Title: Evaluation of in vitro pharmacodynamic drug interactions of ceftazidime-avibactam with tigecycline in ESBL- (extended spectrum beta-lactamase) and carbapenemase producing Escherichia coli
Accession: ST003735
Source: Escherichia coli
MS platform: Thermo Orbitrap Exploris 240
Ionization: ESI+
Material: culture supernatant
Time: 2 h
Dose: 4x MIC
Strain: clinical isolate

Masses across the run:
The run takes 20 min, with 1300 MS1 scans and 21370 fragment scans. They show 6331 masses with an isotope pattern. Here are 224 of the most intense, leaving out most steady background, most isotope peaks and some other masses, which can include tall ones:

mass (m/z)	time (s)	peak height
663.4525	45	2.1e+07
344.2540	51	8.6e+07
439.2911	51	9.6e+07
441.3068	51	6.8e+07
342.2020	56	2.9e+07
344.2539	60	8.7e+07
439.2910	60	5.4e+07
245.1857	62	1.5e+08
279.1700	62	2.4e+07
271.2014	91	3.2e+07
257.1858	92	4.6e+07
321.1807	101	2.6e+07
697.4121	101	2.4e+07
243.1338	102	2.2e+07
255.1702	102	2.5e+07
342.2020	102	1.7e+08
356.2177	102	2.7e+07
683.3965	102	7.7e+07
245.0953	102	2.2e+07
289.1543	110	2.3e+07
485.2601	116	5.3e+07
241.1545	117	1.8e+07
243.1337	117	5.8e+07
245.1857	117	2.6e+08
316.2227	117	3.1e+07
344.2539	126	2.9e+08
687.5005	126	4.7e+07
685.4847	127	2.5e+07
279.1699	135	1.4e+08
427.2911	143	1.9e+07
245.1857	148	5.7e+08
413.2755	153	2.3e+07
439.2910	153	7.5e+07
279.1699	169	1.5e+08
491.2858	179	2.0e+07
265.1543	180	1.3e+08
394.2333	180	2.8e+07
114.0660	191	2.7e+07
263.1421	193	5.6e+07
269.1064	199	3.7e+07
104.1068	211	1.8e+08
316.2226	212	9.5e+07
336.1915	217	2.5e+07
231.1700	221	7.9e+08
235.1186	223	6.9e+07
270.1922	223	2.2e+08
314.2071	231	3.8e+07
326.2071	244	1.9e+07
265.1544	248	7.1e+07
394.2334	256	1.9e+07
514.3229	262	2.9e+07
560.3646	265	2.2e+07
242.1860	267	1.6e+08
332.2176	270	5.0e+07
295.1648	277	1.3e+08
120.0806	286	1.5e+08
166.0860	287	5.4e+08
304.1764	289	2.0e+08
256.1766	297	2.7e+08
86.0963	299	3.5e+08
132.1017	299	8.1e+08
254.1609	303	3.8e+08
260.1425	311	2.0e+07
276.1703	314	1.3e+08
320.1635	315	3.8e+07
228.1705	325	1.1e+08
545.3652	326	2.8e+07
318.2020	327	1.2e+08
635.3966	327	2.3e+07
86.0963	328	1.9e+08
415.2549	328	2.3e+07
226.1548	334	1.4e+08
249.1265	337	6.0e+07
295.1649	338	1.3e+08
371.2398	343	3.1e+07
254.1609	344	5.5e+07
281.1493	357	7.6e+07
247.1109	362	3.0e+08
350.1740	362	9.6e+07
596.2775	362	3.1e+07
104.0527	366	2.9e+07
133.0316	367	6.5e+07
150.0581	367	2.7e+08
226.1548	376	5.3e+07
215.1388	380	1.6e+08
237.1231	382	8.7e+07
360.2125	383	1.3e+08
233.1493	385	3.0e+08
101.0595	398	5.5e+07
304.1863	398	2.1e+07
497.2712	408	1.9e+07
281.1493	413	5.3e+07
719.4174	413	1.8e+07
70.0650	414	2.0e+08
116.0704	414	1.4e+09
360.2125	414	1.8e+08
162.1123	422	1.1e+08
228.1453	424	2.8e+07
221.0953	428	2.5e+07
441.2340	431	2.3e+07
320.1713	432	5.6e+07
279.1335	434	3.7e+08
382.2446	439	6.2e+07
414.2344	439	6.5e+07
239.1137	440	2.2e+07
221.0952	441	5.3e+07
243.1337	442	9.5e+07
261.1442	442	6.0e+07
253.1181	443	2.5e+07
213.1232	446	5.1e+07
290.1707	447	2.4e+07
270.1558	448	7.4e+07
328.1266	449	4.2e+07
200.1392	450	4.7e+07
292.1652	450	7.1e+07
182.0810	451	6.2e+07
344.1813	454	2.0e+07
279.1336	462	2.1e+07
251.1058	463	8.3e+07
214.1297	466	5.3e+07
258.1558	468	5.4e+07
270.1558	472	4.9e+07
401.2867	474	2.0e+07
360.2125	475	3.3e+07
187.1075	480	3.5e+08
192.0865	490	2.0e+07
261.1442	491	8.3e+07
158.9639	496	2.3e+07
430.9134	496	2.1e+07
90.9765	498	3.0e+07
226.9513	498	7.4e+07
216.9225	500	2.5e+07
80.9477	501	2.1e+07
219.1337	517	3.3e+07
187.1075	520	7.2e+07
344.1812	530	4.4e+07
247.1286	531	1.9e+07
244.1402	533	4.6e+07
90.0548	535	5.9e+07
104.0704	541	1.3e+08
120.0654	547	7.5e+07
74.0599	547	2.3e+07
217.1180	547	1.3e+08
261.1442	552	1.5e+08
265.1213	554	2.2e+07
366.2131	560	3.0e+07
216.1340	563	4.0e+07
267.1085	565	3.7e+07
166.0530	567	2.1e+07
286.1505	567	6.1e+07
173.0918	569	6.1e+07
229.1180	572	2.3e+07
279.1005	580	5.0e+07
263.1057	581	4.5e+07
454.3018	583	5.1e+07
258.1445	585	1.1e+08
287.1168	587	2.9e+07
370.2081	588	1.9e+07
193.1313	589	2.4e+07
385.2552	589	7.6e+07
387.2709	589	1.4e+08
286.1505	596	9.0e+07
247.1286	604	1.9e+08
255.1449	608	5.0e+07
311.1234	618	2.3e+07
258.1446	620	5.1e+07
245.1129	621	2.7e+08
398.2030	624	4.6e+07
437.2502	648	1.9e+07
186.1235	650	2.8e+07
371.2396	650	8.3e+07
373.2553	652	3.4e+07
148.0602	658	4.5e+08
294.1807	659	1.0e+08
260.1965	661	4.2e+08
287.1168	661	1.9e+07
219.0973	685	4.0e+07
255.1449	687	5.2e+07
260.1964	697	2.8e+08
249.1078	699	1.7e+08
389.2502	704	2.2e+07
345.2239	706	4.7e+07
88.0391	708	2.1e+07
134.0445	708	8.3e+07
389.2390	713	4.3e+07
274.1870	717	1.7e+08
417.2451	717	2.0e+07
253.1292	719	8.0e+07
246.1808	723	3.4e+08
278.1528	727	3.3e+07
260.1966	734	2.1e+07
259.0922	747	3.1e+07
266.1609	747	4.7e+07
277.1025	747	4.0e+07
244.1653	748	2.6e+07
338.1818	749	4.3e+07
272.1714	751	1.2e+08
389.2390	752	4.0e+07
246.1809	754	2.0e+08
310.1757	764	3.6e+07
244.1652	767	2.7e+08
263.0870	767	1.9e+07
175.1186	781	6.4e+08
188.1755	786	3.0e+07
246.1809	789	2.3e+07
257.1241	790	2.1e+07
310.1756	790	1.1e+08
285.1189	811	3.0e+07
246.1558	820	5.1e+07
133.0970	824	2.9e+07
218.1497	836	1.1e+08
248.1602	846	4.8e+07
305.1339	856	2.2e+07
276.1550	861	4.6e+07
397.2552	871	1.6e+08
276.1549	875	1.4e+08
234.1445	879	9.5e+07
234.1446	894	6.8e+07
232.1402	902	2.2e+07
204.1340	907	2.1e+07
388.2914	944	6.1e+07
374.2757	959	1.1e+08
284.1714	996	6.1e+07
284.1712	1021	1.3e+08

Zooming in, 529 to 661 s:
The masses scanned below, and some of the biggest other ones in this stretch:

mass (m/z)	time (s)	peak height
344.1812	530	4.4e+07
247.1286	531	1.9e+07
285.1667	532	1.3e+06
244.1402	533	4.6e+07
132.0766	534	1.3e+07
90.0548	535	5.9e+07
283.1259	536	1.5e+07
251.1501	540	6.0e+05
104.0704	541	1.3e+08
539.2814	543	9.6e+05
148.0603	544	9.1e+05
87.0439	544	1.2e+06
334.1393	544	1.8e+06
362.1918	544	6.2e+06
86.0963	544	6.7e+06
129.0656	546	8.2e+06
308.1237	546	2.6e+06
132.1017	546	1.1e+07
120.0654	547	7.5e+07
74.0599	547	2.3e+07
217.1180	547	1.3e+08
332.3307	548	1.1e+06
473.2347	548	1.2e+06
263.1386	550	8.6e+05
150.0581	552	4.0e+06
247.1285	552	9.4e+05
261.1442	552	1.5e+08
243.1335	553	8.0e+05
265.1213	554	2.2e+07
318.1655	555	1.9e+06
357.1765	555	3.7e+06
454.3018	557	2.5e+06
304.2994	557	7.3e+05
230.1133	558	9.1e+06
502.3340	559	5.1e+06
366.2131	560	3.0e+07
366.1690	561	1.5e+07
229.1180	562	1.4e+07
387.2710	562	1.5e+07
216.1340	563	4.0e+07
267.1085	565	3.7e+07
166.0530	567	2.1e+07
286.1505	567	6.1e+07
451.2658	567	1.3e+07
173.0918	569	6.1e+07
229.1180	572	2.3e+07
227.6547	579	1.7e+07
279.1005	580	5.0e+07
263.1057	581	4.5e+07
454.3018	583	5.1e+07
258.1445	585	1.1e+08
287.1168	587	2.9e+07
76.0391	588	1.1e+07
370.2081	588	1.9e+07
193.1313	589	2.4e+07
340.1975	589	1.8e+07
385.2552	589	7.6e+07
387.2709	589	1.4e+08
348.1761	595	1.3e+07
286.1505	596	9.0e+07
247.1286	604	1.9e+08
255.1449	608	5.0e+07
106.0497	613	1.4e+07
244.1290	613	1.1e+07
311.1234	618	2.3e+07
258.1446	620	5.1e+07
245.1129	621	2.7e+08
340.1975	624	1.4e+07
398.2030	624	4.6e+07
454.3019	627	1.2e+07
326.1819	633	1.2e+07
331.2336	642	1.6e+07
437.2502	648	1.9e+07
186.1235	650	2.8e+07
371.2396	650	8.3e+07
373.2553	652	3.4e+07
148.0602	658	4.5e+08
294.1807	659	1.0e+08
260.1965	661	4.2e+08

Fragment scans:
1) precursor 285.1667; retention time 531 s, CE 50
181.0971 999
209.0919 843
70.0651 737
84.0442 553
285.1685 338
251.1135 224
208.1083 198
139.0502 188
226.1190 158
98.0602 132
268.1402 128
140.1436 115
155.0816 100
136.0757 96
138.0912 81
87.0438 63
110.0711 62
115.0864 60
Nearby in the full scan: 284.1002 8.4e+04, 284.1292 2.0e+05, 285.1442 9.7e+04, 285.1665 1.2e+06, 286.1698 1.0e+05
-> C11H21N6O3+; most likely C11H20N6O3 as [M+H]+. No structure assigned. Confidence 0.86. Likely class: Carboxylic acids and derivatives.
Peak assignments: 285.1685 C11H21N6O3+ precursor; 268.1402 C11H18N5O3+ (loss of NH3); 226.1190 C10H16N3O3+ (loss of CH5N3); 208.1083 C10H14N3O2+ (loss of CH7N3O); 181.0971 C9H13N2O2+; 155.0816 C7H11N2O2+; 139.0502 C6H7N2O2+; 138.0912 C8H12NO+; 136.0757 C8H10NO+; 115.0864 C5H11N2O+; 110.0711 C5H8N3+; 98.0602 C5H8NO+; 87.0438 C4H7O2+; 84.0442 C4H6NO+; 70.0651 C4H8N+
Ranked candidates for C11H20N6O3 [M+H]+: N=C(N)NCCCC1NC(=O)C(CCC(N)=O)NC1=O (in silico) (0.14); not listed (0.86)

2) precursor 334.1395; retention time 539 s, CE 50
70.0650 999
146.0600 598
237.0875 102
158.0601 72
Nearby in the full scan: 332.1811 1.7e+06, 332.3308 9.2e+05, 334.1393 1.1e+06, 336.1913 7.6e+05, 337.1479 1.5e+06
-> C16H20N3O5+; most likely C16H19N3O5 as [M+H]+. No structure assigned. Confidence 0.87.
Peak assignments: 237.0875 C11H13N2O4+ (loss of C5H7NO); 158.0601 C10H8NO+; 146.0600 C9H8NO+; 70.0650 C4H8N+
Ranked candidates for C16H19N3O5 [M+H]+: O=C(O)C(CC1(O)C(=O)Nc2ccccc21)NC(=O)C1CCCN1 (in silico) (0.16); not listed (0.84)

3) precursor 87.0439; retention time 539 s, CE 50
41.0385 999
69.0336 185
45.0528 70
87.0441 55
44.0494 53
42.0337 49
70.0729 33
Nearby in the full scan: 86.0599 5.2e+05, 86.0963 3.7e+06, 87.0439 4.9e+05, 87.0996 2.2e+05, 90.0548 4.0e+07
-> C4H7O2+; most likely C4H6O2 as [M+H]+. No structure assigned. Confidence 1.00.
Peak assignments: 87.0441 C4H7O2+ precursor; 69.0336 C4H5O+ (loss of H2O); 41.0385 C3H5+ (loss of CH2O2)
Ranked candidates for C4H6O2 [M+H]+: Crotonic acid, CC=CC(=O)O (0.11); gamma-Butyrolactone, O=C1CCCO1 (0.08); Cyclopropane carboxylic acid, O=C(O)C1CC1 (0.08); Methacrylic acid, C=C(C)C(=O)O (0.04); beta-Butyrolactone, CC1CC(=O)O1 (0.04); not listed (0.65)

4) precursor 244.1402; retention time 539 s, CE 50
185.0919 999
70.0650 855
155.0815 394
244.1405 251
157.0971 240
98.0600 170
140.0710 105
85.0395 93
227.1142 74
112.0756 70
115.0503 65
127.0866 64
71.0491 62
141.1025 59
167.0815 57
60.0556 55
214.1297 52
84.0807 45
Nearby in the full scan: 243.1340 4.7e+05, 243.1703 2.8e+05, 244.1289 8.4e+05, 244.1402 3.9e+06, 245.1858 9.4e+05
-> C9H18N5O3+; most likely C9H17N5O3 as [M+H]+. No structure assigned. Confidence 0.98.
Peak assignments: 244.1405 C9H18N5O3+ precursor; 227.1142 C9H15N4O3+ (loss of NH3); 214.1297 C8H16N5O2+ (loss of CH2O); 185.0919 C8H13N2O3+ (loss of CH5N3); 167.0815 C8H11N2O2+ (loss of CH7N3O); 157.0971 C7H13N2O2+ (loss of C2H5N3O); 155.0815 C7H11N2O2+ (loss of C2H7N3O); 141.1025 C7H13N2O+; 140.0710 C7H10NO2+; 127.0866 C6H11N2O+; 115.0503 C4H7N2O2+; 112.0756 C6H10NO+; 98.0600 C5H8NO+; 85.0395 C3H5N2O+; 84.0807 C5H10N+; 71.0491 C4H7O+; 70.0650 C4H8N+

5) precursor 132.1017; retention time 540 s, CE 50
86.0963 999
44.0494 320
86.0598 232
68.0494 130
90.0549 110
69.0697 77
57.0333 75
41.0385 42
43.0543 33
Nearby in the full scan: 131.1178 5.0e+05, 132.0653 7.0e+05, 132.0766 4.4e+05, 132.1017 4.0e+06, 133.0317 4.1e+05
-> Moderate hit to Leucine, CC(C)CC(N)C(=O)O; C6H13NO2 as [M+H]+. The formula is firmer than the structure.
Peak assignments: 86.0963 C5H12N+ (loss of CH2O2); 69.0697 C5H9+ (loss of CH5NO2); 44.0494 C2H6N+ (loss of C4H8O2); 43.0543 C3H7+ (loss of C3H7NO2); 41.0385 C3H5+ (loss of C3H9NO2)

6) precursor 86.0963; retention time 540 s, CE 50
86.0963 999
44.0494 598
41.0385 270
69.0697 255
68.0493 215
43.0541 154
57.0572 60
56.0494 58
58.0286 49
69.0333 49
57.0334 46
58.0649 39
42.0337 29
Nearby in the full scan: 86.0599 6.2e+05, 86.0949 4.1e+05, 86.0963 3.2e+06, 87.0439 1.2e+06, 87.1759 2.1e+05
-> Ion formula C5H12N+; adduct and structure open. Confidence 1.00.
Peak assignments: 86.0963 C5H12N+ precursor; 69.0697 C5H9+ (loss of NH3); 58.0649 C3H8N+ (loss of C2H4); 56.0494 C3H6N+ (loss of C2H6); 44.0494 C2H6N+ (loss of C3H6); 43.0541 C3H7+ (loss of C2H5N); 42.0337 C2H4N+ (loss of C3H8); 41.0385 C3H5+ (loss of C2H7N)

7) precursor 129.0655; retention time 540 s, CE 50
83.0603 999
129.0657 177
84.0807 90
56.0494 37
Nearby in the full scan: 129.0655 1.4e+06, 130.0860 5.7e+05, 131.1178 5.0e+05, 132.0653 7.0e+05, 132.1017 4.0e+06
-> C5H9N2O2+; most likely C5H8N2O2 as [M+H]+. No structure assigned. Confidence 0.95. Likely class: Carboxylic acids and derivatives.
Peak assignments: 129.0657 C5H9N2O2+ precursor; 83.0603 C4H7N2+ (loss of CH2O2)
Ranked candidates for C5H8N2O2 [M+H]+: 1,4,5,6-tetrahydropyridazine-6-carboxylic acid, O=C(O)C1CCC=NN1 (0.15); 2-Amino-4-cyanobutanoic acid, N#CCCC(N)C(=O)O (0.06); 3-methyl-4,5-dihydro-1H-pyrazole-5-carboxylic acid, CC1=NNC(C(=O)O)C1 (0.04); 1,4,5,6-tetrahydropyrimidine-6-carboxylic acid, O=C(O)C1CCN=CN1 (0.04); not listed (0.71)

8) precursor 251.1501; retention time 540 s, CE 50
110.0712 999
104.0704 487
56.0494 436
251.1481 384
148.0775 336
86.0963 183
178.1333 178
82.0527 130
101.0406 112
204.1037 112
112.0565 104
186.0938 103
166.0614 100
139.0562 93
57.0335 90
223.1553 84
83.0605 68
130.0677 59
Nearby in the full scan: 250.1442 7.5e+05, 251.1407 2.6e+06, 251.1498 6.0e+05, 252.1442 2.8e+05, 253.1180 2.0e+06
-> Ion formula C12H19N4O2+; adduct and structure open. Confidence 0.96. Likely class: Carboxylic acids and derivatives.
Peak assignments: 251.1481 C12H19N4O2+ precursor; 223.1553 C11H19N4O+ (loss of CO); 178.1333 C10H16N3+ (loss of C2H3NO2); 166.0614 C7H8N3O2+ (loss of C5H11N); 110.0712 C5H8N3+; 104.0704 C4H10NO2+; 86.0963 C5H12N+; 83.0605 C4H7N2+; 57.0335 C3H5O+; 56.0494 C3H6N+

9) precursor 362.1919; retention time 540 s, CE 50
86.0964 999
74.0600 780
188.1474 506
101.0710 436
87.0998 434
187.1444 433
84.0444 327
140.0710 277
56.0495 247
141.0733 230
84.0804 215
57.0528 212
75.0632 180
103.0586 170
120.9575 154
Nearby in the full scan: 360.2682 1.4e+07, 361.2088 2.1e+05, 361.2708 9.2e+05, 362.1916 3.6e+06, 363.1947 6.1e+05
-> C15H28N3O7+; most likely C15H27N3O7 as [M+H]+. No structure assigned. Confidence 0.91. Likely class: Polypeptides.
Peak assignments: 187.1444 C9H19N2O2+; 140.0710 C7H10NO2+; 101.0710 C4H9N2O+; 86.0964 C5H12N+; 84.0804 C5H10N+; 84.0444 C4H6NO+; 74.0600 C3H8NO+; 56.0495 C3H6N+

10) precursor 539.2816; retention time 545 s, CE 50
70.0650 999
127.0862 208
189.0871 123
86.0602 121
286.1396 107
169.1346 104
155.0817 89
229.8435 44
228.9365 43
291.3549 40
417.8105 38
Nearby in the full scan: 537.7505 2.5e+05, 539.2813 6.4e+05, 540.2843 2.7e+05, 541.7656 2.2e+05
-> C24H39N6O8+; most likely C24H38N6O8 as [M+H]+. No structure assigned. Confidence 0.98.
Peak assignments: 286.1396 C12H20N3O5+; 189.0871 C7H13N2O4+; 155.0817 C7H11N2O2+; 127.0862 C6H11N2O+; 86.0602 C4H8NO+; 70.0650 C4H8N+

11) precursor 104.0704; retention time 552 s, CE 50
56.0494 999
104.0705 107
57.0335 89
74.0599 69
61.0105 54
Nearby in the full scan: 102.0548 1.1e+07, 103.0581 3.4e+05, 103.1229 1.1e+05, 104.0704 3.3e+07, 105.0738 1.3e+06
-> Ion formula C4H10NO2+; adduct and structure open. Confidence 1.00.
Peak assignments: 104.0705 C4H10NO2+ precursor; 74.0599 C3H8NO+ (loss of CH2O); 57.0335 C3H5O+ (loss of CH5NO); 56.0494 C3H6N+ (loss of CH4O2)

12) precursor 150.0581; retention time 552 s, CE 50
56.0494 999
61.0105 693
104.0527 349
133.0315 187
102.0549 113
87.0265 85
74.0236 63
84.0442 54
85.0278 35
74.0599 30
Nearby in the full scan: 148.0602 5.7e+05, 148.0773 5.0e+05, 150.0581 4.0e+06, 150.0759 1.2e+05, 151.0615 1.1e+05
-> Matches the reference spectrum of Methionine. Formula C5H11NO2S, ion [M+H]+, structure CSCCC(N)C(=O)O. Belongs to Carboxylic acids and derivatives.
Peak assignments: 133.0315 C5H9O2S+ (loss of NH3); 104.0527 C4H10NS+ (loss of CH2O2); 102.0549 C4H8NO2+ (loss of CH4S); 87.0265 C4H7S+ (loss of CH5NO2); 85.0278 C4H5O2+; 84.0442 C4H6NO+; 74.0599 C3H8NO+ (loss of C2H4OS); 74.0236 C2H4NO2+ (loss of C3H8S); 61.0105 C2H5S+ (loss of C3H7NO2); 56.0494 C3H6N+ (loss of C2H6O2S)

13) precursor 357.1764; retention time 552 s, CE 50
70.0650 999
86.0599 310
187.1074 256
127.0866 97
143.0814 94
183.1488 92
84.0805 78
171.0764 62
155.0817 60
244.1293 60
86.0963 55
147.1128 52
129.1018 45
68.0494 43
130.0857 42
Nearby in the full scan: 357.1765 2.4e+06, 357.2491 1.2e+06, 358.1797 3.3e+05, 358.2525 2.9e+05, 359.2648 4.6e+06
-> C15H25N4O6+; most likely C15H24N4O6 as [M+H]+. No structure assigned. Confidence 1.00.
Peak assignments: 244.1293 C10H18N3O4+; 187.1074 C8H15N2O3+; 183.1488 C10H19N2O+; 171.0764 C7H11N2O3+; 155.0817 C7H11N2O2+; 147.1128 C6H15N2O2+; 143.0814 C6H11N2O2+; 130.0857 C6H12NO2+; 129.1018 C6H13N2O+; 127.0866 C6H11N2O+; 86.0963 C5H12N+; 86.0599 C4H8NO+; 84.0805 C5H10N+; 70.0650 C4H8N+; 68.0494 C4H6N+
Ranked candidates for C15H24N4O6 [M+H]+: CC(NC(=O)C1CCCN1C(=O)CNC(=O)C1CC(O)CN1)C(=O)O (in silico) (0.18); not listed (0.82)

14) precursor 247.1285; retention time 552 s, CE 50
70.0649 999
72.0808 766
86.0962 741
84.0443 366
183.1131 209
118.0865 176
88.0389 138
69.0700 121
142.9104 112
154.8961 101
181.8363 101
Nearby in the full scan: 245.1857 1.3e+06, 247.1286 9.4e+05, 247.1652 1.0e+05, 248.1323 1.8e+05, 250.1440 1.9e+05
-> C10H19N2O5+; most likely C10H18N2O5 as [M+H]+. No structure assigned. Confidence 0.98. Likely class: Carboxylic acids and derivatives.
Peak assignments: 183.1131 C9H15N2O2+ (loss of CH2O2 + H2O); 118.0865 C5H12NO2+; 88.0389 C3H6NO2+; 86.0962 C5H12N+; 84.0443 C4H6NO+; 72.0808 C4H10N+; 70.0649 C4H8N+; 69.0700 C5H9+
Ranked candidates for C10H18N2O5 [M+H]+: H-glu-val-oh, CC(C)C(NC(=O)C(N)CCC(=O)O)C(=O)O (0.41); gamma-glutamylvaline, CC(C)C(NC(=O)CCC(N)C(=O)O)C(=O)O (0.10); not listed (0.49)

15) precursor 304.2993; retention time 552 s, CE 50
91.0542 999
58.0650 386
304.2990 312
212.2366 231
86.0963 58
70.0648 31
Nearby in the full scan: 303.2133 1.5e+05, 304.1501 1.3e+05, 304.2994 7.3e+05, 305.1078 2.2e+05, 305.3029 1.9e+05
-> Ion formula C21H38N+; adduct and structure open. Confidence 1.00.
Peak assignments: 304.2990 C21H38N+ precursor; 212.2366 C14H30N+ (loss of C7H8); 91.0542 C7H7+; 86.0963 C5H12N+; 58.0650 C3H8N+

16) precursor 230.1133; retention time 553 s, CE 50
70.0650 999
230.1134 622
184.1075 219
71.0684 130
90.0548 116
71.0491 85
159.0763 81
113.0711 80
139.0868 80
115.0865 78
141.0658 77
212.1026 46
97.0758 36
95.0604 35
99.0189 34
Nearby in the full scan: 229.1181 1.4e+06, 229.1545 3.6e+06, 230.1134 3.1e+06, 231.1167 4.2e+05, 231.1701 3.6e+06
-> Ion formula C9H16N3O4+; adduct and structure open. Confidence 0.99. Likely class: Carboxylic acids and derivatives.
Peak assignments: 230.1134 C9H16N3O4+ precursor; 212.1026 C9H14N3O3+ (loss of H2O); 184.1075 C8H14N3O2+ (loss of CH2O2); 159.0763 C6H11N2O3+ (loss of C3H5NO); 141.0658 C6H9N2O2+ (loss of C3H7NO2); 139.0868 C7H11N2O+ (loss of C2H5NO3); 115.0865 C5H11N2O+; 113.0711 C5H9N2O+; 90.0548 C3H8NO2+; 71.0491 C4H7O+; 70.0650 C4H8N+

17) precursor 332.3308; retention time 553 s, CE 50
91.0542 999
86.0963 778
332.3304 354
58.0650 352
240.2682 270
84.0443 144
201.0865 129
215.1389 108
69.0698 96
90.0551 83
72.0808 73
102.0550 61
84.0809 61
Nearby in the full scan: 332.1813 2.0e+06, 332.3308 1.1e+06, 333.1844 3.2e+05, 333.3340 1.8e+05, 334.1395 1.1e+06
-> Benzyl-dimethyl-tetradecylammonium, CCCCCCCCCCCCCC[N+](C)(C)Cc1ccccc1 or a close isomer (C23H42N, [M]+). Confidence 0.93. Likely class: Benzene and substituted derivatives.
Peak assignments: 332.3304 C23H42N+ precursor; 240.2682 C16H34N+ (loss of C7H8); 91.0542 C7H7+; 86.0963 C5H12N+; 84.0809 C5H10N+; 72.0808 C4H10N+; 69.0698 C5H9+; 58.0650 C3H8N+

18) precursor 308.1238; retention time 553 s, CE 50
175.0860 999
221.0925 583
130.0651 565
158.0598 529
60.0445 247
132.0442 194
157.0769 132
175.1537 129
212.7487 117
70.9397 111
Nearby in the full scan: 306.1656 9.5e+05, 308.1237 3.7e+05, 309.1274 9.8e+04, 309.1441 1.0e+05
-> C14H18N3O5+; most likely C14H17N3O5 as [M+H]+. No structure assigned. Confidence 0.99. Likely class: Carboxylic acids and derivatives.
Peak assignments: 221.0925 C11H13N2O3+ (loss of C3H5NO2); 175.0860 C10H11N2O+; 158.0598 C10H8NO+; 157.0769 C10H9N2+; 132.0442 C8H6NO+; 130.0651 C9H8N+; 60.0445 C2H6NO+
Ranked candidates for C14H17N3O5 [M+H]+: NC(CO)C(=O)NC(CC1C(=O)Nc2ccccc21)C(=O)O (in silico) (0.12); NC(CC1C(=O)Nc2ccccc21)C(=O)NC(CO)C(=O)O (in silico) (0.05); not listed (0.83)

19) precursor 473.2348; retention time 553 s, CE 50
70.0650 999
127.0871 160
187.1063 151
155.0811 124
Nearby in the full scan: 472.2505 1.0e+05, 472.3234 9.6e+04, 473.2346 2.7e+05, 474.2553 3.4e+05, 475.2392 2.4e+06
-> Ion formula C19H33N6O8+; adduct and structure open. Another ion of the same compound would help confirm this. Confidence 0.97.
Peak assignments: 155.0811 C7H11N2O2+; 127.0871 C6H11N2O+; 70.0650 C4H8N+

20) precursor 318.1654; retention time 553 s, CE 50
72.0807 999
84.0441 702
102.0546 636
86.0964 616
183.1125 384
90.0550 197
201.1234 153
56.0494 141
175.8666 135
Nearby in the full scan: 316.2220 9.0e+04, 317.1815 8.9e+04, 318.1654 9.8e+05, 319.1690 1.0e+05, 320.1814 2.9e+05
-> C13H24N3O6+; most likely C13H23N3O6 as [M+H]+. No structure assigned. Confidence 0.99.
Peak assignments: 201.1234 C9H17N2O3+; 183.1125 C9H15N2O2+; 102.0546 C4H8NO2+; 90.0550 C3H8NO2+; 86.0964 C5H12N+; 84.0441 C4H6NO+; 72.0807 C4H10N+; 56.0494 C3H6N+
Ranked candidates for C13H23N3O6 [M+H]+: Glu-Val-Ala, CC(NC(=O)C(NC(=O)C(N)CCC(=O)O)C(C)C)C(=O)O (0.22); not listed (0.78)

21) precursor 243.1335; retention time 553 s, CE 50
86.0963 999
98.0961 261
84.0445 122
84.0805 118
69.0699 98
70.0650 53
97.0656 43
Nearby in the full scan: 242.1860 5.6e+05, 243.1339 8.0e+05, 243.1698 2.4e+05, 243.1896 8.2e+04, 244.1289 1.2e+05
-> Ion formula C11H19N2O4+; adduct and structure open. Confidence 1.00. Likely class: Carboxylic acids and derivatives.
Peak assignments: 98.0961 C6H12N+; 97.0656 C6H9O+; 86.0963 C5H12N+; 84.0805 C5H10N+; 84.0445 C4H6NO+; 70.0650 C4H8N+; 69.0699 C5H9+

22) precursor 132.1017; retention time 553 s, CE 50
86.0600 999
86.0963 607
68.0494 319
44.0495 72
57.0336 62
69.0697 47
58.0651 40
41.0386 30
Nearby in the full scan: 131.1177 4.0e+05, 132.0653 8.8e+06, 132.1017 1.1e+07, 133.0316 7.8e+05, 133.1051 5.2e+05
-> Ion formula C6H14NO2+; adduct and structure open. Confidence 1.00. Likely class: Carboxylic acids and derivatives. May be an in-source fragment.
Peak assignments: 86.0963 C5H12N+ (loss of CH2O2); 86.0600 C4H8NO+ (loss of C2H6O); 69.0697 C5H9+ (loss of CH5NO2); 68.0494 C4H6N+; 57.0336 C3H5O+ (loss of C3H9NO); 44.0495 C2H6N+ (loss of C4H8O2)

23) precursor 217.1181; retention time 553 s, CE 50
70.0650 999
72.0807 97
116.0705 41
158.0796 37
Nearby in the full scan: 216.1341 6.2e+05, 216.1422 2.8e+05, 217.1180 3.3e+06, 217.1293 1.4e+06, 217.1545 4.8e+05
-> C9H17N2O4+; most likely C9H16N2O4 as [M+H]+. No structure assigned. Confidence 0.99.
Peak assignments: 116.0705 C5H10NO2+; 72.0807 C4H10N+; 70.0650 C4H8N+
Ranked candidates for C9H16N2O4 [M+H]+: prolylthreonine, CC(O)C(NC(=O)C1CCCN1)C(=O)O (0.47); H-thr-pro-oh, CC(O)C(N)C(=O)N1CCCC1C(=O)O (0.04); not listed (0.49)

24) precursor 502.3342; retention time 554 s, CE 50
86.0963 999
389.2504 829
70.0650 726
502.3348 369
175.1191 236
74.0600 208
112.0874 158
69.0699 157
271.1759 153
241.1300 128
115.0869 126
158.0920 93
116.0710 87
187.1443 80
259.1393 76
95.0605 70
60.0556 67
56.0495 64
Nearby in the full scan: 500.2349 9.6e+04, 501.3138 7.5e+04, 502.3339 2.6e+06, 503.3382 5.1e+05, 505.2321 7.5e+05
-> C22H44N7O6+; most likely C22H43N7O6 as [M+H]+. No structure assigned. Confidence 0.99.
Peak assignments: 502.3348 C22H44N7O6+ precursor; 389.2504 C16H33N6O5+; 271.1759 C12H23N4O3+; 259.1393 C10H19N4O4+; 241.1300 C10H17N4O3+; 187.1443 C9H19N2O2+; 175.1191 C6H15N4O2+; 158.0920 C6H12N3O2+; 116.0710 C5H10NO2+; 115.0869 C5H11N2O+; 112.0874 C5H10N3+; 95.0605 C5H7N2+; 86.0963 C5H12N+; 74.0600 C3H8NO+; 70.0650 C4H8N+; 69.0699 C5H9+; 56.0495 C3H6N+

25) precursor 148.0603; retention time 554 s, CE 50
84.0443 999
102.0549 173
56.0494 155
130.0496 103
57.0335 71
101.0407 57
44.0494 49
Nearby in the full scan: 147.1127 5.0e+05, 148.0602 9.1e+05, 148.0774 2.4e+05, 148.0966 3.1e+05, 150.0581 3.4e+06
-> C5H9NO4, seen as [M+H]+; assigned to glutamic acid, NC(CCC(=O)O)C(=O)O. Confidence 0.91. Likely class: Carboxylic acids and derivatives.
Peak assignments: 130.0496 C5H8NO3+ (loss of H2O); 102.0549 C4H8NO2+ (loss of CH2O2); 84.0443 C4H6NO+ (loss of CH2O2 + H2O); 57.0335 C3H5O+ (loss of C2H5NO3); 56.0494 C3H6N+ (loss of C2H4O4); 44.0494 C2H6N+
Ranked candidates for C5H9NO4 [M+H]+: glutamic acid, NC(CCC(=O)O)C(=O)O (0.91); not listed (0.09)

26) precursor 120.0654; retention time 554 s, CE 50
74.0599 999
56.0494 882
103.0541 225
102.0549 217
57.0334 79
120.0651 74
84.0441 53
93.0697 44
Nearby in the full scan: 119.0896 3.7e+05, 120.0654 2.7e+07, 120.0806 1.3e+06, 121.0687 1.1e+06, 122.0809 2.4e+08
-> C4H10NO3+; most likely C4H9NO3 as [M+H]+. No structure assigned. Confidence 0.99. Likely class: Carboxylic acids and derivatives.
Peak assignments: 120.0651 C4H10NO3+ precursor; 102.0549 C4H8NO2+ (loss of H2O); 84.0441 C4H6NO+ (loss of 2 H2O); 74.0599 C3H8NO+ (loss of CH2O2); 57.0334 C3H5O+ (loss of CH5NO2); 56.0494 C3H6N+ (loss of CH2O2 + H2O)
Ranked candidates for C4H9NO3 [M+H]+: threonine, CC(O)C(N)C(=O)O (0.16); not listed (0.84)

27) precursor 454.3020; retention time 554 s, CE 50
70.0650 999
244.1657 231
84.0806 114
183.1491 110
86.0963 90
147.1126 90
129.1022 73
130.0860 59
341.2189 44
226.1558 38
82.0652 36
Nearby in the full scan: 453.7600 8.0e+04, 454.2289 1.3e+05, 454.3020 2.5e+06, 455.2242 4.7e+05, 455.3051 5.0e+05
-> C22H40N5O5+; most likely C22H39N5O5 as [M+H]+. No structure assigned. Confidence 0.99. Likely class: Polypeptides.
Peak assignments: 341.2189 C16H29N4O4+; 244.1657 C11H22N3O3+; 183.1491 C10H19N2O+; 147.1126 C6H15N2O2+; 130.0860 C6H12NO2+; 129.1022 C6H13N2O+; 86.0963 C5H12N+; 84.0806 C5H10N+; 70.0650 C4H8N+
Ranked candidates for C22H39N5O5 [M+H]+: CCC(C)C(N)C(=O)N1CCCC1C(=O)N1CCCC1C(=O)NC(CCCCN)C(=O)O (in silico) (0.20); not listed (0.80)

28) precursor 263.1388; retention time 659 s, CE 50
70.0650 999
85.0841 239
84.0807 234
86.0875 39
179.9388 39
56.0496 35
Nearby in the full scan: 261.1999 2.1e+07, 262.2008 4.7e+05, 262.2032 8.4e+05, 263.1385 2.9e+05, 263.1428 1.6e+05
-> C14H19N2O3+; most likely C14H18N2O3 as [M+H]+. No structure assigned. Confidence 0.97.
Peak assignments: 84.0807 C5H10N+; 70.0650 C4H8N+
Ranked candidates for C14H18N2O3 [M+H]+: Prolylyphenylalanine, O=C(O)C(Cc1ccccc1)NC(=O)C1CCCN1 (0.16); not listed (0.84)

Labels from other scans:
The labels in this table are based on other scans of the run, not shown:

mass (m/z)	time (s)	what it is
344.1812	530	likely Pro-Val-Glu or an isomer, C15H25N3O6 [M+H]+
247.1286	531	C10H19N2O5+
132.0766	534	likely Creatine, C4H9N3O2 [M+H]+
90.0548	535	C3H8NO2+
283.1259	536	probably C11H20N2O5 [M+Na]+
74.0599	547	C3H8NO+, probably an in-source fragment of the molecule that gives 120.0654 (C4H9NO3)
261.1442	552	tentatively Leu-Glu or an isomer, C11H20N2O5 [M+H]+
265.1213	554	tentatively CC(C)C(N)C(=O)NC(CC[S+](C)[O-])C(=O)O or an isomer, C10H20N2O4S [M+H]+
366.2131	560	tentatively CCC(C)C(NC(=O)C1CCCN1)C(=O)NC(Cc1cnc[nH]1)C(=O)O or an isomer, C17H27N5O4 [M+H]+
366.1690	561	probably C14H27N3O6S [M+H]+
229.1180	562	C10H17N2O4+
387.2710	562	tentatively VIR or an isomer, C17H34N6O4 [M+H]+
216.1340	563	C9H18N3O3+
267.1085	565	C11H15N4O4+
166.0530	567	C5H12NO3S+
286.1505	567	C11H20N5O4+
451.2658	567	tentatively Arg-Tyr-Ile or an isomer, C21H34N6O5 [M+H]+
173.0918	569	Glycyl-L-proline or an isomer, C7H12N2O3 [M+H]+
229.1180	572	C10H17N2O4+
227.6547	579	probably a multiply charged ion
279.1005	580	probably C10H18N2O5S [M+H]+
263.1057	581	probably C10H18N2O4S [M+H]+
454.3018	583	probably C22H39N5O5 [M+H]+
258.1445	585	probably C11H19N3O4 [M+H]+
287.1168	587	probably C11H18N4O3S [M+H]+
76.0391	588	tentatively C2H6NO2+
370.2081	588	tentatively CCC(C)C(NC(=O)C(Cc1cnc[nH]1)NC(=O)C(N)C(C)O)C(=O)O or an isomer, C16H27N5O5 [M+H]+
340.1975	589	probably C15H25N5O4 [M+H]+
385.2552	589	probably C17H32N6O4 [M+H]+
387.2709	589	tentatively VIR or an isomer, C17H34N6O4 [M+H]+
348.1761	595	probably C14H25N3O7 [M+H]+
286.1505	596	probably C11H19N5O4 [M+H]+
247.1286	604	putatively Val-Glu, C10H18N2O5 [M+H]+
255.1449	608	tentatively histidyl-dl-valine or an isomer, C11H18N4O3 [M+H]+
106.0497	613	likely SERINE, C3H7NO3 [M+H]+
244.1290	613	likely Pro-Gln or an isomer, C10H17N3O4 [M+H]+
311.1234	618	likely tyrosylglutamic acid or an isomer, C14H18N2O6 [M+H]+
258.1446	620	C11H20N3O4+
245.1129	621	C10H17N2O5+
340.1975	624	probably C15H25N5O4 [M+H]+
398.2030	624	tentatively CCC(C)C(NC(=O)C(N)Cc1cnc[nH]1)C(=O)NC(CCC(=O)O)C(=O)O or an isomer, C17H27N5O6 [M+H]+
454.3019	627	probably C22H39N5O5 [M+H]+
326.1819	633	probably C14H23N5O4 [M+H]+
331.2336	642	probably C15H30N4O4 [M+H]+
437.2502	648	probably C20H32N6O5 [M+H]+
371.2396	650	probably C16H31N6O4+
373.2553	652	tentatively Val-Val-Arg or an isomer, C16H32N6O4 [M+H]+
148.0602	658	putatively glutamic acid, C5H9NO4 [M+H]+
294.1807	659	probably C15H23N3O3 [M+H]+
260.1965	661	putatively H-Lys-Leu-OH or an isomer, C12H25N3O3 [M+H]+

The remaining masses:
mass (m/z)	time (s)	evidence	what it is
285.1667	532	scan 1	probably C11H20N6O3 [M+H]+
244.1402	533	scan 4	probably C9H17N5O3 [M+H]+
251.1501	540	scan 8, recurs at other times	C12H19N4O2+ (perhaps background, or a peak's tail)
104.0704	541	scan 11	C4H10NO2+
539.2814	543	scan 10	probably C24H38N6O8 [M+H]+
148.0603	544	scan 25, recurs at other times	glutamic acid, C5H9NO4 [M+H]+ (perhaps background, or a peak's tail)
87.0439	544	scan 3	probably C4H6O2 [M+H]+
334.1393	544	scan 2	probably C16H19N3O5 [M+H]+
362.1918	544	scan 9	probably C15H27N3O7 [M+H]+
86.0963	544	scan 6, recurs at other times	C5H12N+ (perhaps background, or a peak's tail)
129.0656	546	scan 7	probably C5H8N2O2 [M+H]+
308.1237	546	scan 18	probably C14H17N3O5 [M+H]+
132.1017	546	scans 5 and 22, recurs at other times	tentatively Leucine or an isomer, C6H13NO2 [M+H]+ (perhaps background, or a peak's tail)
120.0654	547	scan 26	probably C4H9NO3 [M+H]+
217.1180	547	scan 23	probably C9H16N2O4 [M+H]+
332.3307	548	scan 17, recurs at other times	Benzyl-dimethyl-tetradecylammonium or an isomer, C23H42N [M]+, usually a lab contaminant (perhaps background, or a peak's tail)
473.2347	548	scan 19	probably C19H33N6O8+
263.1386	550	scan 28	probably C14H18N2O3 [M+H]+
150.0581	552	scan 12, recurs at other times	putatively Methionine, C5H11NO2S [M+H]+ (perhaps background, or a peak's tail)
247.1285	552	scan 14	probably C10H18N2O5 [M+H]+
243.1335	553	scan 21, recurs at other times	C11H19N2O4+ (perhaps background, or a peak's tail)
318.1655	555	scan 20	probably C13H23N3O6 [M+H]+
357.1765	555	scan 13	probably C15H24N4O6 [M+H]+
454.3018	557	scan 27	probably C22H39N5O5 [M+H]+
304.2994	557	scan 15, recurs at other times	C21H38N+ (perhaps background, or a peak's tail)
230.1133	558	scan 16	C9H16N3O4+
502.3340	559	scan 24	probably C22H43N7O6 [M+H]+
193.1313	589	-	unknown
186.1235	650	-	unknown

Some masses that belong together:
- At 547 s, 2 masses probably come from one molecule, C4H9NO3: 120.0654 [M+H]+ and 74.0599 fragment.